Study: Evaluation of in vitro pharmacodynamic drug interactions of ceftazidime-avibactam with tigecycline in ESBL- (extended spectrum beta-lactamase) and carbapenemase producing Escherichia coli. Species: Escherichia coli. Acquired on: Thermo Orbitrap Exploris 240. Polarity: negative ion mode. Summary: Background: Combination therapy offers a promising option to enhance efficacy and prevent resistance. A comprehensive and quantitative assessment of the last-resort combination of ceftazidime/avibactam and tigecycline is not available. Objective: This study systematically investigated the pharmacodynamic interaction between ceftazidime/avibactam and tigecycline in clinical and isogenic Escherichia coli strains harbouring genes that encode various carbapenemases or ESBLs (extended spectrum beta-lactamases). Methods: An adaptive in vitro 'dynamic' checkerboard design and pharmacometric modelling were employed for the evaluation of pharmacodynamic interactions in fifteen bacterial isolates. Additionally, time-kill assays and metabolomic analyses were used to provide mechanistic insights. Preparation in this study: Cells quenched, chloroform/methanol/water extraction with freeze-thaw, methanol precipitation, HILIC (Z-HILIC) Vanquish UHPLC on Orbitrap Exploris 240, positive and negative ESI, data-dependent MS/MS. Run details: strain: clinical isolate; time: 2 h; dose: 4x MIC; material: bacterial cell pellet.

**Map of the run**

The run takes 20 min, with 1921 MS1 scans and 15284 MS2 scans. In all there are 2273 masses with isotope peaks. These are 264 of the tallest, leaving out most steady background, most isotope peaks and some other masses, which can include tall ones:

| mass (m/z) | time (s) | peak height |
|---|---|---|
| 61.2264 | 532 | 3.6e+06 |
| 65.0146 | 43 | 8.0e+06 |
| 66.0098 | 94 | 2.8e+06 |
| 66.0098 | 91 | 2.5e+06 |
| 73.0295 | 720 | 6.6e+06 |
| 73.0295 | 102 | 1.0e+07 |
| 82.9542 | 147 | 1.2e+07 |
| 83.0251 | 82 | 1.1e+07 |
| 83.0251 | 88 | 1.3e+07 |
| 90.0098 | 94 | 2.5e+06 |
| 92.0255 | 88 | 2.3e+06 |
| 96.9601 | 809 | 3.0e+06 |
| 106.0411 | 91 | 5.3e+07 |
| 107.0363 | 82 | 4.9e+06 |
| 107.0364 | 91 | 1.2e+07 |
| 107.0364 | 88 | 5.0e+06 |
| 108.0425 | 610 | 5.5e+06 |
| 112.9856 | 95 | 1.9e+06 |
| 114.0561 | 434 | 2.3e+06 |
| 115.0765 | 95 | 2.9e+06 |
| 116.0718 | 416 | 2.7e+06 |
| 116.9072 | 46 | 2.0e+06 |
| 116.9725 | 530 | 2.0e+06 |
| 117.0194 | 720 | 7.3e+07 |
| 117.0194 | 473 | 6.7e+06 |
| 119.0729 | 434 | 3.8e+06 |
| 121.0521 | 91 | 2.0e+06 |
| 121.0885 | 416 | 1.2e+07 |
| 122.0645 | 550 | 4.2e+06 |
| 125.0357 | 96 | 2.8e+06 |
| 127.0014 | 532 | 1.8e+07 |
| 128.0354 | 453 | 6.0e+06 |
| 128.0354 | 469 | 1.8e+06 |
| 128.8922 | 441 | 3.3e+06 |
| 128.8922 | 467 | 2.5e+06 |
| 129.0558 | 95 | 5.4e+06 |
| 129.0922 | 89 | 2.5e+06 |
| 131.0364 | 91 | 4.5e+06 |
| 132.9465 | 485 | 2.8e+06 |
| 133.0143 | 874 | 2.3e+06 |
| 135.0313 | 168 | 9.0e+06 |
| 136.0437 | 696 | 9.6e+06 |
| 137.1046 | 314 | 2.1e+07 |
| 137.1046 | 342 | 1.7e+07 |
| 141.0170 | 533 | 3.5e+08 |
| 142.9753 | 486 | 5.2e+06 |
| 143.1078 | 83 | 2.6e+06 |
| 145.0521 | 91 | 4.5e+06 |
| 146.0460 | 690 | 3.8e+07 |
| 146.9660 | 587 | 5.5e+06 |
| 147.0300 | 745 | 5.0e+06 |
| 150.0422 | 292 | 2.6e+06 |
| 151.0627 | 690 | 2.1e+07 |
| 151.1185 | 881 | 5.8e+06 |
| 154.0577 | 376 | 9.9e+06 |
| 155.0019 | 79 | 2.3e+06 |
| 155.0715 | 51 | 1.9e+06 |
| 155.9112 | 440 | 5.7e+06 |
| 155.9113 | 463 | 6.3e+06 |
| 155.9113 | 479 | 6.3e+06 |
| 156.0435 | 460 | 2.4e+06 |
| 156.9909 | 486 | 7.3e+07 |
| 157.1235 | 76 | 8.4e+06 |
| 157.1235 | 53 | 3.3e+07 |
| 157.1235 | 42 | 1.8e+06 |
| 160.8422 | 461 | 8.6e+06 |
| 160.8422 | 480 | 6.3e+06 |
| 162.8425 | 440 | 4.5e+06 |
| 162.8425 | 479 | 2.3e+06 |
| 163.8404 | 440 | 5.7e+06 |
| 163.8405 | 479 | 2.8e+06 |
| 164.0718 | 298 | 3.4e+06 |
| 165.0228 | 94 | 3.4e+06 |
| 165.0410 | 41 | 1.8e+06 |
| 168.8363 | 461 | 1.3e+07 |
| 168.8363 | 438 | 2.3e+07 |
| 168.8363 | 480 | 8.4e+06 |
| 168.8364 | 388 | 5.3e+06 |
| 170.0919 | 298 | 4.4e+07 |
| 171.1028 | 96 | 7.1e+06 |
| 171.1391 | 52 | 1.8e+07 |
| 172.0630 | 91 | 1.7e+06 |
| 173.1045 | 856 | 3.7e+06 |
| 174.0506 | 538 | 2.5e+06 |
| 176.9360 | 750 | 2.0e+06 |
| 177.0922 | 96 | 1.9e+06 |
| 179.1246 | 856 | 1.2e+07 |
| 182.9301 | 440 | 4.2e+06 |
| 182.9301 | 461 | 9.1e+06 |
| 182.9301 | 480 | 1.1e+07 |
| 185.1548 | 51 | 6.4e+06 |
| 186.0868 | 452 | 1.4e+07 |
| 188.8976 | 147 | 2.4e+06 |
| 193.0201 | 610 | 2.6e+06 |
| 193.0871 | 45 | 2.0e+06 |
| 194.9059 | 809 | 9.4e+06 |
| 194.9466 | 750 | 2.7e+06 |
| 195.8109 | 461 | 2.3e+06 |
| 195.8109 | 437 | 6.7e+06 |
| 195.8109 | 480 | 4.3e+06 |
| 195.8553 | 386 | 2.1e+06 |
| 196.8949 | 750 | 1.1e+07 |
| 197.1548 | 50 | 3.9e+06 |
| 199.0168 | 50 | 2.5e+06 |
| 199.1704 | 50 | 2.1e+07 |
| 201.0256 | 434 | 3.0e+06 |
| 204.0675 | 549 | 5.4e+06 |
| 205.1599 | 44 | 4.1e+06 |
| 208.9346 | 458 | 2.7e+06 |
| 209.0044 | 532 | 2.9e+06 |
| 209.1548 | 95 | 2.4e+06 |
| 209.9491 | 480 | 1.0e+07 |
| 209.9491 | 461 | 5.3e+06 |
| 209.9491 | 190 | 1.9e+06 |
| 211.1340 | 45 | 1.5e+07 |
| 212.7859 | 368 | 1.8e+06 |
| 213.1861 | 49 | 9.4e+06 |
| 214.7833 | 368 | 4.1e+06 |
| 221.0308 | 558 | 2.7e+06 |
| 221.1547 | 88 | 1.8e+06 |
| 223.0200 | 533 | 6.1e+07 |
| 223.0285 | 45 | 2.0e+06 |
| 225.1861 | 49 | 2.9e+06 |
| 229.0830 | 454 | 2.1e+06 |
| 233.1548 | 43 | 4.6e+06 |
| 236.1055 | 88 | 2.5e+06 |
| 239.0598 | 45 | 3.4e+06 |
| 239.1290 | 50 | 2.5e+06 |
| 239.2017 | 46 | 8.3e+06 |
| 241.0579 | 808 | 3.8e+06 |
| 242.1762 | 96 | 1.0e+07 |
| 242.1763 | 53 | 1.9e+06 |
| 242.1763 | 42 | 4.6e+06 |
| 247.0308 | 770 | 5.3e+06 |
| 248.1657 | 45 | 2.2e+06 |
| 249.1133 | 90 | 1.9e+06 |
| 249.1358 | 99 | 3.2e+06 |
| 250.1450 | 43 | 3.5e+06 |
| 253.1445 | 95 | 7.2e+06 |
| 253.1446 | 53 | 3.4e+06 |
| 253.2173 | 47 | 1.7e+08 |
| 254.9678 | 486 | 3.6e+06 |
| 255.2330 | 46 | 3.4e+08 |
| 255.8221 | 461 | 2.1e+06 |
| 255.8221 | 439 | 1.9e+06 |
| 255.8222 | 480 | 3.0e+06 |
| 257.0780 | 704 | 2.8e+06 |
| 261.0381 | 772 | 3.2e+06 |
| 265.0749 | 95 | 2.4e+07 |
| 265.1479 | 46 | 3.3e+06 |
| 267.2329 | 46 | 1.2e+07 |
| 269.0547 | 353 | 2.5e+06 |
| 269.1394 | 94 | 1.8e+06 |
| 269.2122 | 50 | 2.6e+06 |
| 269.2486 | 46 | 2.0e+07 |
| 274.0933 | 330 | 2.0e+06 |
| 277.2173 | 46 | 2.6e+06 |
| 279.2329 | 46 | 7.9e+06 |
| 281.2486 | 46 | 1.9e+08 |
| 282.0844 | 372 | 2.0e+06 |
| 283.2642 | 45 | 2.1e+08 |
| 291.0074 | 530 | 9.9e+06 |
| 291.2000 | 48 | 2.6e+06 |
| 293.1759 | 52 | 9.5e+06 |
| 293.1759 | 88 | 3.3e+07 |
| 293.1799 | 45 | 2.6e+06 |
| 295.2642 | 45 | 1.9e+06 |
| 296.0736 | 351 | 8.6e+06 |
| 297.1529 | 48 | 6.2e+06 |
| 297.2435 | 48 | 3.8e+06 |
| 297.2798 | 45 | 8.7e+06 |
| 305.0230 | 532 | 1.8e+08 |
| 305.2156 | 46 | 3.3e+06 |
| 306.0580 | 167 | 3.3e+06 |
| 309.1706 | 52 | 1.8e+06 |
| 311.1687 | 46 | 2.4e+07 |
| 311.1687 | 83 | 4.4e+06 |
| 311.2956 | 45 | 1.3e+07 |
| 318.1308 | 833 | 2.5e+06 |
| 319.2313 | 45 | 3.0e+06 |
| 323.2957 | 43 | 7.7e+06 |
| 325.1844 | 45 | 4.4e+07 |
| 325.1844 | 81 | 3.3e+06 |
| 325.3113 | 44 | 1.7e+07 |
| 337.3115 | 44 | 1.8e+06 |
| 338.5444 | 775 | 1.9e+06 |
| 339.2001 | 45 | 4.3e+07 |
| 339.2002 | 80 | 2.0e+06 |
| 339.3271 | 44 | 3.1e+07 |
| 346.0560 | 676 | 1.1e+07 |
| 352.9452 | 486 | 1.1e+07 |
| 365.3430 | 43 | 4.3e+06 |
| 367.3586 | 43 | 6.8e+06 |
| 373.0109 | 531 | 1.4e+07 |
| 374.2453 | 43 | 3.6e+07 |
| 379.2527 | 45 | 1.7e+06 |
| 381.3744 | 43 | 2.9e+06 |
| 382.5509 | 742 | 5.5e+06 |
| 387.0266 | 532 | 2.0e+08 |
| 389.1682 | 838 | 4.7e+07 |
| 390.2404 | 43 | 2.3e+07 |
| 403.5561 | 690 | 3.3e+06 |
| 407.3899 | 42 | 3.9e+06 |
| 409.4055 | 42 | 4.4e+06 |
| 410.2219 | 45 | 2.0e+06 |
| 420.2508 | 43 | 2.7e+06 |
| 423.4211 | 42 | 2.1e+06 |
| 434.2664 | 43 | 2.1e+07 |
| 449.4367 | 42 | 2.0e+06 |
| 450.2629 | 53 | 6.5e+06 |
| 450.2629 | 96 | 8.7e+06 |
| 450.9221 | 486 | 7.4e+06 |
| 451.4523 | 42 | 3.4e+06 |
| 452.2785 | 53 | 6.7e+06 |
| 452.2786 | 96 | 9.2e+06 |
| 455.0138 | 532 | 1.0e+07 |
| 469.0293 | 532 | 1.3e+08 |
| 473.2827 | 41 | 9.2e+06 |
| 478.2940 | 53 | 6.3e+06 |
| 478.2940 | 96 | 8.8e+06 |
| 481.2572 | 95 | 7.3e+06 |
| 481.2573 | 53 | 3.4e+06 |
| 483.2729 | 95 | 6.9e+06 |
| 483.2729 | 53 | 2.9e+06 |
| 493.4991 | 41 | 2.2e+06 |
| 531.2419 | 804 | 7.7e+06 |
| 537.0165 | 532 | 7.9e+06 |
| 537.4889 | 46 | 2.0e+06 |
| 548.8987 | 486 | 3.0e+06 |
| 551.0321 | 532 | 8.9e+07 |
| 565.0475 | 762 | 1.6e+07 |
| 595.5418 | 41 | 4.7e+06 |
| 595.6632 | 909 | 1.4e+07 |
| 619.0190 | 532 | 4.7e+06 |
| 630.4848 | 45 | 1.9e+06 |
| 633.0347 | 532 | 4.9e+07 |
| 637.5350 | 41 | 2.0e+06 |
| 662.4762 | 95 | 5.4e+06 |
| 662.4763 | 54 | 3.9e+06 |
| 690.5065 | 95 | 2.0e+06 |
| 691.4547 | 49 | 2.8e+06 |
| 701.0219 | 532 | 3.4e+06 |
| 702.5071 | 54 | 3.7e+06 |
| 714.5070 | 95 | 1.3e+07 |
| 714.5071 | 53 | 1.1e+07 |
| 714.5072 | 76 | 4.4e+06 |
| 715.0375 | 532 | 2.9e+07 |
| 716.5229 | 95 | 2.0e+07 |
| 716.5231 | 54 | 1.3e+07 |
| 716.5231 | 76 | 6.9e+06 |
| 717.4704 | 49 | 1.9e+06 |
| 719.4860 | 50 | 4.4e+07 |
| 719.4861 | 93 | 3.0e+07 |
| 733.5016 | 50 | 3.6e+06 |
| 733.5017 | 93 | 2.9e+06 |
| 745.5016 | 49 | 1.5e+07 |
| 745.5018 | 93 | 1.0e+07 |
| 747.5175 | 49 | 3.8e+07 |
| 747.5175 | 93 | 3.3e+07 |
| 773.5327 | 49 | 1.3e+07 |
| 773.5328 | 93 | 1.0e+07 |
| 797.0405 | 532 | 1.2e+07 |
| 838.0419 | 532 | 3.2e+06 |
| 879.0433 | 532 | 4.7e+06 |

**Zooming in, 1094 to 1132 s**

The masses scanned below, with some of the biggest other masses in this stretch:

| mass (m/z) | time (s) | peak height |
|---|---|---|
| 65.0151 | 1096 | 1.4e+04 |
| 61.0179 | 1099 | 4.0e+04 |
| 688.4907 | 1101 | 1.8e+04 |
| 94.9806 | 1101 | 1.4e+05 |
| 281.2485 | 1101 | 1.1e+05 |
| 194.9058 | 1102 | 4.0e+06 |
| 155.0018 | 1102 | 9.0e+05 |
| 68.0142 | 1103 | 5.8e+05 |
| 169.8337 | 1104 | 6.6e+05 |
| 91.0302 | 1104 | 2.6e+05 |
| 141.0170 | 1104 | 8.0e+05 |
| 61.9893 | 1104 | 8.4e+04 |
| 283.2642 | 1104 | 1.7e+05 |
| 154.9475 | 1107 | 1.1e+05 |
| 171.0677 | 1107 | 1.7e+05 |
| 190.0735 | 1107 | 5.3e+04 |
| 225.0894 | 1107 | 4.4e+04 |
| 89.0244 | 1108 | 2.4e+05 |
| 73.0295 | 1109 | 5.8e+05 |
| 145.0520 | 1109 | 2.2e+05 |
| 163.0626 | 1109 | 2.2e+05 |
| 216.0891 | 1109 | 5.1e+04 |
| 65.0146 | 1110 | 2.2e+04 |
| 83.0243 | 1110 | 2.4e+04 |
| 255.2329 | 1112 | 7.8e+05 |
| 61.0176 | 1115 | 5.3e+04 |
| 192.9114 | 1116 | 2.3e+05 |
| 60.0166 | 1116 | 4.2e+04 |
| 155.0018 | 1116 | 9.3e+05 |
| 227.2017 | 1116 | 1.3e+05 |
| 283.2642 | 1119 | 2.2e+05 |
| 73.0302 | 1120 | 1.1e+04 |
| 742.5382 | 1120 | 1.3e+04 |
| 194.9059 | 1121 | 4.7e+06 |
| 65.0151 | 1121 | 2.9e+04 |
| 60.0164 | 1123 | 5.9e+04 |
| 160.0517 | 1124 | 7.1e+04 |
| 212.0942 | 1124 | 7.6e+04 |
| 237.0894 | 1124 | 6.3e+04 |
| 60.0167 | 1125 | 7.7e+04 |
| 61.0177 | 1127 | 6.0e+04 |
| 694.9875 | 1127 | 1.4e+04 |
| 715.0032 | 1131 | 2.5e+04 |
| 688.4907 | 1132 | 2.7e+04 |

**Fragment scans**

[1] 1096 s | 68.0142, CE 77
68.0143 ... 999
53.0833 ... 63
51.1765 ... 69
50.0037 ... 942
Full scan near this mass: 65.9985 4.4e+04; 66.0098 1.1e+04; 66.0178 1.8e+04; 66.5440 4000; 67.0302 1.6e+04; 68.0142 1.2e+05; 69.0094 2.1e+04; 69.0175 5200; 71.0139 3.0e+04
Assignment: C3H2NO-; most likely C3H3NO as [M-H]-. No structure assigned. This scan alone may not settle the call. Estimated probability 0.84.
Peak formulas, by exact mass: 50.0037 = C3N-; 68.0143 = precursor

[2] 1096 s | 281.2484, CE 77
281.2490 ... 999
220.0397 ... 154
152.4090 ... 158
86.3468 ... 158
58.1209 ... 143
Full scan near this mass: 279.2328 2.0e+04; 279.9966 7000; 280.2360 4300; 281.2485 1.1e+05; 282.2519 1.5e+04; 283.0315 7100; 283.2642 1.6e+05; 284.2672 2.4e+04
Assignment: The ion is C18H33O2-. This scan alone may not settle the call.

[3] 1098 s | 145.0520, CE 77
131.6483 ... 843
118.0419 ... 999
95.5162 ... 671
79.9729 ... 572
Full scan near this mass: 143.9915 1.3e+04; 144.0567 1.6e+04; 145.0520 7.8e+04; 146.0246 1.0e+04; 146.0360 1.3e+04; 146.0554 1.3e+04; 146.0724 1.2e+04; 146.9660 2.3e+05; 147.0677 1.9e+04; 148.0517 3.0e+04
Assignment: The ion is C7H5N4-. This scan alone may not settle the call. Some main peaks are unassigned, so the spectrum may be mixed.

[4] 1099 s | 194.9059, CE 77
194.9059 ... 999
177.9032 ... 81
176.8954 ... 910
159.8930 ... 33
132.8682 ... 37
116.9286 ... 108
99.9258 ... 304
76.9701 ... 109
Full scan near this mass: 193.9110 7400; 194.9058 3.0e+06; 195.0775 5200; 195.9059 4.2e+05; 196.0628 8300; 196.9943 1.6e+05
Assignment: Reads as inorganic or metal-containing ion. Estimated probability 0.80.

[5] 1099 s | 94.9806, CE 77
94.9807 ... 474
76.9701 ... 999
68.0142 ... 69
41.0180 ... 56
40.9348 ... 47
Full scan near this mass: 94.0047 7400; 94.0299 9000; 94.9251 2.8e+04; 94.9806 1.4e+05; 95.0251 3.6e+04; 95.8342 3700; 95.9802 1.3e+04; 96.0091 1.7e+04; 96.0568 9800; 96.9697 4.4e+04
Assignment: Best ion formula, uncertain: CH3O3S-. Estimated probability 0.65.
Peak formulas, by exact mass: 76.9701 = CHO2S-; 94.9807 = precursor
Possible structures for CH4O3S [M-H]- (probability): hydroxymethanesulfinic acid, O=S(O)CO, p=29%; C=S(=O)(O)O, p=16%; something else, p=55%

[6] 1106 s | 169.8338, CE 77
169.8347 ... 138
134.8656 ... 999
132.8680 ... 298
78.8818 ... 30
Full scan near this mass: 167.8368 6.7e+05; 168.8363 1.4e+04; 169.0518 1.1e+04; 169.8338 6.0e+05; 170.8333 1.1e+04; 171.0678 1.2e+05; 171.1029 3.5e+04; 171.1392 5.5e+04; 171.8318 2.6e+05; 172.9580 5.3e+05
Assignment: Reads as inorganic or metal-containing ion. Estimated probability 0.65.

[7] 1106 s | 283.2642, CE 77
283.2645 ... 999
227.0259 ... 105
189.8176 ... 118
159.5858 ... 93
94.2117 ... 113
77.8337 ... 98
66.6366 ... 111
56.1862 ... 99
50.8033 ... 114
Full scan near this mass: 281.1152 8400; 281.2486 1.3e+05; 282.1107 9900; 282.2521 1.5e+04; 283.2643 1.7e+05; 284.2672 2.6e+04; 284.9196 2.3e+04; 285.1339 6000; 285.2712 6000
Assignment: Best ion formula, uncertain: C18H35O2-. This scan alone may not settle the call.

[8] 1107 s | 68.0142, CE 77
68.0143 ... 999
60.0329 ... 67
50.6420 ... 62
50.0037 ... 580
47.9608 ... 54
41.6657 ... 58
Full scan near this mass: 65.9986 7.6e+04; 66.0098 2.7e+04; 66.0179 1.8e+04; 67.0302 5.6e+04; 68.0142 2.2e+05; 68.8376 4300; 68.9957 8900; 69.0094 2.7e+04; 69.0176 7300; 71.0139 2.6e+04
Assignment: C3H2NO-; most likely C3H3NO as [M-H]-. No structure assigned. Estimated probability 0.90.
Peak formulas, by exact mass: 50.0037 = C3N-; 68.0143 = precursor
Possible structures for C3H3NO [M-H]- (probability): 2-aminocycloprop-2-en-1-one, Nc1cc1=O, p=8%; Propiolamide, C#CC(N)=O, p=6%; 2-hydroxyprop-2-enenitrile, C=C(O)C#N, p=4%; something else, p=82%

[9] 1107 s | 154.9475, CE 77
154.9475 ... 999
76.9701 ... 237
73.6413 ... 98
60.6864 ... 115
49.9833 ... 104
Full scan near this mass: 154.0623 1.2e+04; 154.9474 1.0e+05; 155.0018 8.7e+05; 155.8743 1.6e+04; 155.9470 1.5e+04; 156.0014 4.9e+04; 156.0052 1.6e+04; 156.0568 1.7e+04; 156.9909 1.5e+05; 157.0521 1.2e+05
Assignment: Best ion formula, uncertain: C2H3O4S2-. This scan alone may not settle the call. Estimated probability 0.77. The spectrum may be mixed.
Peak formulas, by exact mass: 76.9701 = CHO2S-; 154.9475 = precursor

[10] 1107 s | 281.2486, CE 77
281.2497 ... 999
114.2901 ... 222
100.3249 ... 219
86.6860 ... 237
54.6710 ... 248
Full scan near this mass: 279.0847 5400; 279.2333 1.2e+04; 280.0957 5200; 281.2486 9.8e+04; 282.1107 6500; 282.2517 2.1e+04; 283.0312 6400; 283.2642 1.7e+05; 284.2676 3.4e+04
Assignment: The ion is C18H33O2-. This scan alone may not settle the call.

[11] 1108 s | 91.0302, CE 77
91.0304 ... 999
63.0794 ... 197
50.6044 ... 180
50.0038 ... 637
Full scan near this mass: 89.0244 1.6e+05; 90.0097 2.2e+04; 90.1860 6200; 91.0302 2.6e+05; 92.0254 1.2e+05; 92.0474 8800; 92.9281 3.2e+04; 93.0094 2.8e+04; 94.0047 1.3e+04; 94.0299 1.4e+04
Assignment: The ion is C5H3N2-. This scan alone may not settle the call. Estimated probability 0.98.
Peak formulas, by exact mass: 50.0038 = C3N-; 91.0304 = precursor

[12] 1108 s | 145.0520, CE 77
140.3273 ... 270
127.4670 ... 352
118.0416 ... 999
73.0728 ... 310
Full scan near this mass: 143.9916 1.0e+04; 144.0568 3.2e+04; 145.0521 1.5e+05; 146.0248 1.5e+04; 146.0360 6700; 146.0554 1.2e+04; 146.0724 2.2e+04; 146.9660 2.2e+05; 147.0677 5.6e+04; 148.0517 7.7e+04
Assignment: C7H5N4-; most likely C7H6N4 as [M-H]-. No structure assigned. This scan alone may not settle the call. Estimated probability 0.84.
Peak formulas, by exact mass: 118.0416 = C6H4N3-

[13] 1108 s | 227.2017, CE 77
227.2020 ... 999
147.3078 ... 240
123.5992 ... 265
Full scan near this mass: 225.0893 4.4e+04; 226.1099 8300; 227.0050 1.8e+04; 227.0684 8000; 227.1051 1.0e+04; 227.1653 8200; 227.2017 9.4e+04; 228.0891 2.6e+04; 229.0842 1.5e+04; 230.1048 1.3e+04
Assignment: Best ion formula, uncertain: C14H27O2-. This scan alone may not settle the call.

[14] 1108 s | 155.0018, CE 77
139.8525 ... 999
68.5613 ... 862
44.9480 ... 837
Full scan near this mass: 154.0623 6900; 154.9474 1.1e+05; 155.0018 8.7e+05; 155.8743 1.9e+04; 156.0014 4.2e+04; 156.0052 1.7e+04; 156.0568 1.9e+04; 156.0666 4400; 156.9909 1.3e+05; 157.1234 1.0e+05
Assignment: Best ion formula, uncertain: C3H7O5S-. This scan alone may not settle the call.

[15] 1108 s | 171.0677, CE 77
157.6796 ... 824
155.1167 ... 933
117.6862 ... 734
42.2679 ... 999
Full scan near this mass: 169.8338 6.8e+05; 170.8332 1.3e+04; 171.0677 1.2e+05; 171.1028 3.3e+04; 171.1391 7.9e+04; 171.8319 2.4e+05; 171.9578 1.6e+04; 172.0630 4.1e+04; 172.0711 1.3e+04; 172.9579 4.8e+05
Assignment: The ion is C9H7N4-. This scan alone may not settle the call. Some main peaks are unassigned, so the spectrum may be mixed. The spectrum may be mixed.

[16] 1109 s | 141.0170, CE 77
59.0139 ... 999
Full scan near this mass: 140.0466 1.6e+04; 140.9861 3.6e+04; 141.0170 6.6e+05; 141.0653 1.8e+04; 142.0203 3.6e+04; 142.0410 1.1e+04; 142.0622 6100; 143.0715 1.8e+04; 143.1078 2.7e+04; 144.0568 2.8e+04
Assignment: Best ion formula, uncertain: C4H6NaO4-. This ion alone may not settle the call. Estimated probability 0.89.
Peak formulas, by exact mass: 59.0139 = C2H3O2-

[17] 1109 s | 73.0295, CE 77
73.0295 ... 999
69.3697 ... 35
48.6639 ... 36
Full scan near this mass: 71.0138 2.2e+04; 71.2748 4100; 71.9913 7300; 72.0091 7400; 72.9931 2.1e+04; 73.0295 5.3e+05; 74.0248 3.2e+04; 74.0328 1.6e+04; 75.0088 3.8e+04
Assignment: The ion is C3H5O2-. This scan alone may not settle the call.

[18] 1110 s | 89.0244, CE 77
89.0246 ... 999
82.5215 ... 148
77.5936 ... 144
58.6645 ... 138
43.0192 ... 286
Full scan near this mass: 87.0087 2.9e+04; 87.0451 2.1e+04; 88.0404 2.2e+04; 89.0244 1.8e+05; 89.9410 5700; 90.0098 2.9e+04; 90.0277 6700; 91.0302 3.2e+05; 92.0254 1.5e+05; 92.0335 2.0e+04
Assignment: The ion is C3H5O3-. This scan alone may not settle the call.

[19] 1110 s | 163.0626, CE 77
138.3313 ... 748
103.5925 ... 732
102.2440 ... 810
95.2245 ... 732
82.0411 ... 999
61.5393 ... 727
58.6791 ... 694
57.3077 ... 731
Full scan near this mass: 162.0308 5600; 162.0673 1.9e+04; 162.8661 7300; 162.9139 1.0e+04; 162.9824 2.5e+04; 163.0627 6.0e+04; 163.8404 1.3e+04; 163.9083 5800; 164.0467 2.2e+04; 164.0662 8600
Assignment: The ion is C7H7N4O-. This scan alone may not settle the call. Some main peaks are unassigned, so the spectrum may be mixed.

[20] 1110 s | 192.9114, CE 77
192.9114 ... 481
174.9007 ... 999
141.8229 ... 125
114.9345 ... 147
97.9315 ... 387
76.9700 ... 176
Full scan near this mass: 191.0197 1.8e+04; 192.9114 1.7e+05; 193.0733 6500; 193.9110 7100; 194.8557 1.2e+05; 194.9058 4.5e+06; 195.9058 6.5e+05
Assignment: Reads as inorganic or metal-containing ion. This scan alone may not settle the call. Estimated probability 0.78.

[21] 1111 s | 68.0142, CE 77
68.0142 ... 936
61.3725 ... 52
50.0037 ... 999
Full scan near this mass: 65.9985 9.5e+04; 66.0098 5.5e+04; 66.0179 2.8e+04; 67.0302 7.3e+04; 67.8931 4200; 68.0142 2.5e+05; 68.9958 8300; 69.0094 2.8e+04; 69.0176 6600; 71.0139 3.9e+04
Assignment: C3H2NO-; most likely C3H3NO as [M-H]-. No structure assigned. This scan alone may not settle the call. Estimated probability 0.85.
Peak formulas, by exact mass: 50.0037 = C3N-; 68.0142 = precursor

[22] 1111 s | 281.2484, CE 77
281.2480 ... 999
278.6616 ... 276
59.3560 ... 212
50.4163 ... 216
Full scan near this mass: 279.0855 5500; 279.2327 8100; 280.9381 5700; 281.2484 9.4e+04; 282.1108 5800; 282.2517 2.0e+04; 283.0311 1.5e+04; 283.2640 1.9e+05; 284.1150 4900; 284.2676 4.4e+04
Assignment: The ion is C18H33O2-. This scan alone may not settle the call.

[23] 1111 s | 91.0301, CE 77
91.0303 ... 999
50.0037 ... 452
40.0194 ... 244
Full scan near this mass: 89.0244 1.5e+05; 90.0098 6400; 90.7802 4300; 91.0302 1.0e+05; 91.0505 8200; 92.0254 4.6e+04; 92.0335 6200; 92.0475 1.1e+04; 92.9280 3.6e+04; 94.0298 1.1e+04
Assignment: The ion is C5H3N2-. This scan alone may not settle the call. Estimated probability 0.97.
Peak formulas, by exact mass: 50.0037 = C3N-; 91.0303 = precursor

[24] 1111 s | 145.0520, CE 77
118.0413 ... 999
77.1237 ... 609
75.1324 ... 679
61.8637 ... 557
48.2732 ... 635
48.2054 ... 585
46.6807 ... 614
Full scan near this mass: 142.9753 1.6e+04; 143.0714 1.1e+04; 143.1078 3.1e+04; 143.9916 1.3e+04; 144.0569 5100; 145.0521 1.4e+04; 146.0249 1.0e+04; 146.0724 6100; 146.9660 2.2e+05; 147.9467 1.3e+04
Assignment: The ion is C7H5N4-. This scan alone may not settle the call. Some main peaks are unassigned, so the spectrum may be mixed.

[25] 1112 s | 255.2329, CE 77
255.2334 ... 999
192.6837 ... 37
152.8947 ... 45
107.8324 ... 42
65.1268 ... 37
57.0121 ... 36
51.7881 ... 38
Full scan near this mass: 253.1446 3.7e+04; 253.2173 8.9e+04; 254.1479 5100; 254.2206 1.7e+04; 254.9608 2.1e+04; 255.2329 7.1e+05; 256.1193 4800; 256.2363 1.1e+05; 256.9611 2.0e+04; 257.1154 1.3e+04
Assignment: Best ion formula, uncertain: C16H31O2-. This scan alone may not settle the call.

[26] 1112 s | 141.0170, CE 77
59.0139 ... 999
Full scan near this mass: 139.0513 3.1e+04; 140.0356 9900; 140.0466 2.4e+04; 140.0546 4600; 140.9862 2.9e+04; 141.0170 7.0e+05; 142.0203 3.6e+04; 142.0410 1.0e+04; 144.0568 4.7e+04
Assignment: Best ion formula, uncertain: C4H6NaO4-. This ion alone may not settle the call. Estimated probability 0.77.
Peak formulas, by exact mass: 59.0139 = C2H3O2-

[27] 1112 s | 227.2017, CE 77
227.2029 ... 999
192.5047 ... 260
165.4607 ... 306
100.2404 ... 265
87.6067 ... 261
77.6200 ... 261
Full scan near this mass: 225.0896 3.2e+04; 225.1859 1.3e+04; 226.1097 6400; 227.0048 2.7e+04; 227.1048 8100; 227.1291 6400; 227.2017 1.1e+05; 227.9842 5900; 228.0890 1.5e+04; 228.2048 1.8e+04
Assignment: Best ion formula, uncertain: C14H27O2-. This scan alone may not settle the call. Some main peaks are unassigned, so the spectrum may be mixed.

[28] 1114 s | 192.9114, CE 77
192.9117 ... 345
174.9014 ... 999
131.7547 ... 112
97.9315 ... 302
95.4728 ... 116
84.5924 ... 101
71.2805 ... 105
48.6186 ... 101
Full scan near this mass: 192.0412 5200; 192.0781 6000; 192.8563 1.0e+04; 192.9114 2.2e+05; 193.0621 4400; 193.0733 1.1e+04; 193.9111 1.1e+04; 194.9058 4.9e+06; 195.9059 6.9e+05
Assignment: Reads as inorganic or metal-containing ion. This scan alone may not settle the call. Estimated probability 0.78.

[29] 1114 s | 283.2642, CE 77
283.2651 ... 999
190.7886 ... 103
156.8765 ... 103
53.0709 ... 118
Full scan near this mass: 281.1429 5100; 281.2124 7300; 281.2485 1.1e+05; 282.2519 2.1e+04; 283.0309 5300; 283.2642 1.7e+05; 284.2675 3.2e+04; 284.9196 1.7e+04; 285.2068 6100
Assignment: The ion is C18H35O2-.

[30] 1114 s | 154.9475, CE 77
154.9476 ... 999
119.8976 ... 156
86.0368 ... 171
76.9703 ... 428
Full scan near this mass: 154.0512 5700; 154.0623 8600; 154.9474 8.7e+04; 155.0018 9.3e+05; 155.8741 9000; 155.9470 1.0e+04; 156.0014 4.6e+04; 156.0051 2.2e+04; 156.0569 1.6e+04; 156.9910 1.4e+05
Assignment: Best ion formula, uncertain: C2H3O4S2-. This scan alone may not settle the call. Estimated probability 0.84. The spectrum may be mixed.
Peak formulas, by exact mass: 76.9703 = CHO2S-; 154.9476 = precursor

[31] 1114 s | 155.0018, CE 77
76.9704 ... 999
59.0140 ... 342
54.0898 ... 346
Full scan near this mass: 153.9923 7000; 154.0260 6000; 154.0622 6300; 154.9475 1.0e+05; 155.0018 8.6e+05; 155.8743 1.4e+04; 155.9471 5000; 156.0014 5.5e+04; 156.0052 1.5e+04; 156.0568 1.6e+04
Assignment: Best ion formula, uncertain: C3H7O5S-. Estimated probability 0.72.
Peak formulas, by exact mass: 59.0140 = C2H3O2-; 76.9704 = CHO2S-
Possible structures (probability): LLQ, O=S(=O)(O)CC(O)CO as [M-H]-, p=6%; methyl hydroxymethanesulfinate, COS(=O)CO as [M+HCOO]-, p=4%; 1,2,3-trihydroxypropane-1-sulfinic acid, O=S(O)C(O)C(O)CO as [M-H]-, p=4%; something else, p=86%

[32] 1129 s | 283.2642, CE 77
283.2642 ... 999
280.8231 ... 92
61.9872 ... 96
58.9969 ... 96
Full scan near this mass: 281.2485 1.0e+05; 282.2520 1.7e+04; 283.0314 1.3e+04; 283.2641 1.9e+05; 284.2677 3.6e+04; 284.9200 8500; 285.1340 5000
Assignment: The ion is C18H35O2-.

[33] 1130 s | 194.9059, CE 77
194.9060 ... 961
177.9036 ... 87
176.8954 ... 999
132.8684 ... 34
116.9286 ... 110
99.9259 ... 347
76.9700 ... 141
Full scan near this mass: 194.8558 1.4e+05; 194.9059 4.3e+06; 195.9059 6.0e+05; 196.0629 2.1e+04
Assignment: Reads as inorganic or metal-containing ion. Estimated probability 0.80.

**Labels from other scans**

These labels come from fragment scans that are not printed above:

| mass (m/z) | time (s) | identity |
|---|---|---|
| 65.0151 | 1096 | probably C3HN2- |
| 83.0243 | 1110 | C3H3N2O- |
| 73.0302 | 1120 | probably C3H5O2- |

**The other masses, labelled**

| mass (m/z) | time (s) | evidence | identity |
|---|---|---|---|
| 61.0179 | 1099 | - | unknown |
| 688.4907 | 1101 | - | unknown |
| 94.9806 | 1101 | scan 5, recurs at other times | tentatively CH3O3S- (perhaps background, or a peak's tail) |
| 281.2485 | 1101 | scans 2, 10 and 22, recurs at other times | probably C18H33O2- (perhaps background, or a peak's tail) |
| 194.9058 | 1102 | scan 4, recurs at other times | probably an inorganic or metal-containing ion (perhaps background, or a peak's tail) |
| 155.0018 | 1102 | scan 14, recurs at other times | tentatively C3H7O5S- (perhaps background, or a peak's tail) |
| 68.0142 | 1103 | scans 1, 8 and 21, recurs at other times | probably C3H3NO [M-H]- (perhaps background, or a peak's tail) |
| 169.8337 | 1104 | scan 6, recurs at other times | probably an inorganic or metal-containing ion (perhaps background, or a peak's tail) |
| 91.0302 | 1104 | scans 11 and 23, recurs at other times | probably C5H3N2- (perhaps background, or a peak's tail) |
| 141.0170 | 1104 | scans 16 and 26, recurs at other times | tentatively C4H6NaO4- (perhaps background, or a peak's tail) |
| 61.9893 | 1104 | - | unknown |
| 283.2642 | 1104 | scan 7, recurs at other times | tentatively C18H35O2- (perhaps background, or a peak's tail) |
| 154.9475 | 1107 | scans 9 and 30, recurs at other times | tentatively C2H3O4S2- (the spectrum may be mixed) (perhaps background, or a peak's tail) |
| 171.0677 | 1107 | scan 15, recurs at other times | probably C9H7N4- (the spectrum may be mixed) (perhaps background, or a peak's tail) |
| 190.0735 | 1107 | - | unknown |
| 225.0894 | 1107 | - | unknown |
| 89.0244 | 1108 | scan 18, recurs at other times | probably C3H5O3- (perhaps background, or a peak's tail) |
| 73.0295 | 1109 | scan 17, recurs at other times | probably C3H5O2- (perhaps background, or a peak's tail) |
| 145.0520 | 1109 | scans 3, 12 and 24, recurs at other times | probably C7H6N4 [M-H]- (perhaps background, or a peak's tail) |
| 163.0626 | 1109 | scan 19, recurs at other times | probably C7H7N4O- (the spectrum may be mixed) (perhaps background, or a peak's tail) |
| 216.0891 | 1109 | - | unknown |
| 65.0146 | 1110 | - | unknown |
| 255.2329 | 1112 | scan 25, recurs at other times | tentatively C16H31O2- (perhaps background, or a peak's tail) |
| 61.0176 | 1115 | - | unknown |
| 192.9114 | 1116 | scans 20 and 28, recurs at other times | probably an inorganic or metal-containing ion (perhaps background, or a peak's tail) |
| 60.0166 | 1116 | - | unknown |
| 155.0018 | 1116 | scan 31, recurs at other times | tentatively C3H7O5S- (perhaps background, or a peak's tail) |
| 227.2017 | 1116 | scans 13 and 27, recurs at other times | tentatively C14H27O2- (perhaps background, or a peak's tail) |
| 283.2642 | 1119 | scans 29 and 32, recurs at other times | probably C18H35O2- (perhaps background, or a peak's tail) |
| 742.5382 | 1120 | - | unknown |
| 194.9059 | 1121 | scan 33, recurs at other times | probably an inorganic or metal-containing ion (perhaps background, or a peak's tail) |
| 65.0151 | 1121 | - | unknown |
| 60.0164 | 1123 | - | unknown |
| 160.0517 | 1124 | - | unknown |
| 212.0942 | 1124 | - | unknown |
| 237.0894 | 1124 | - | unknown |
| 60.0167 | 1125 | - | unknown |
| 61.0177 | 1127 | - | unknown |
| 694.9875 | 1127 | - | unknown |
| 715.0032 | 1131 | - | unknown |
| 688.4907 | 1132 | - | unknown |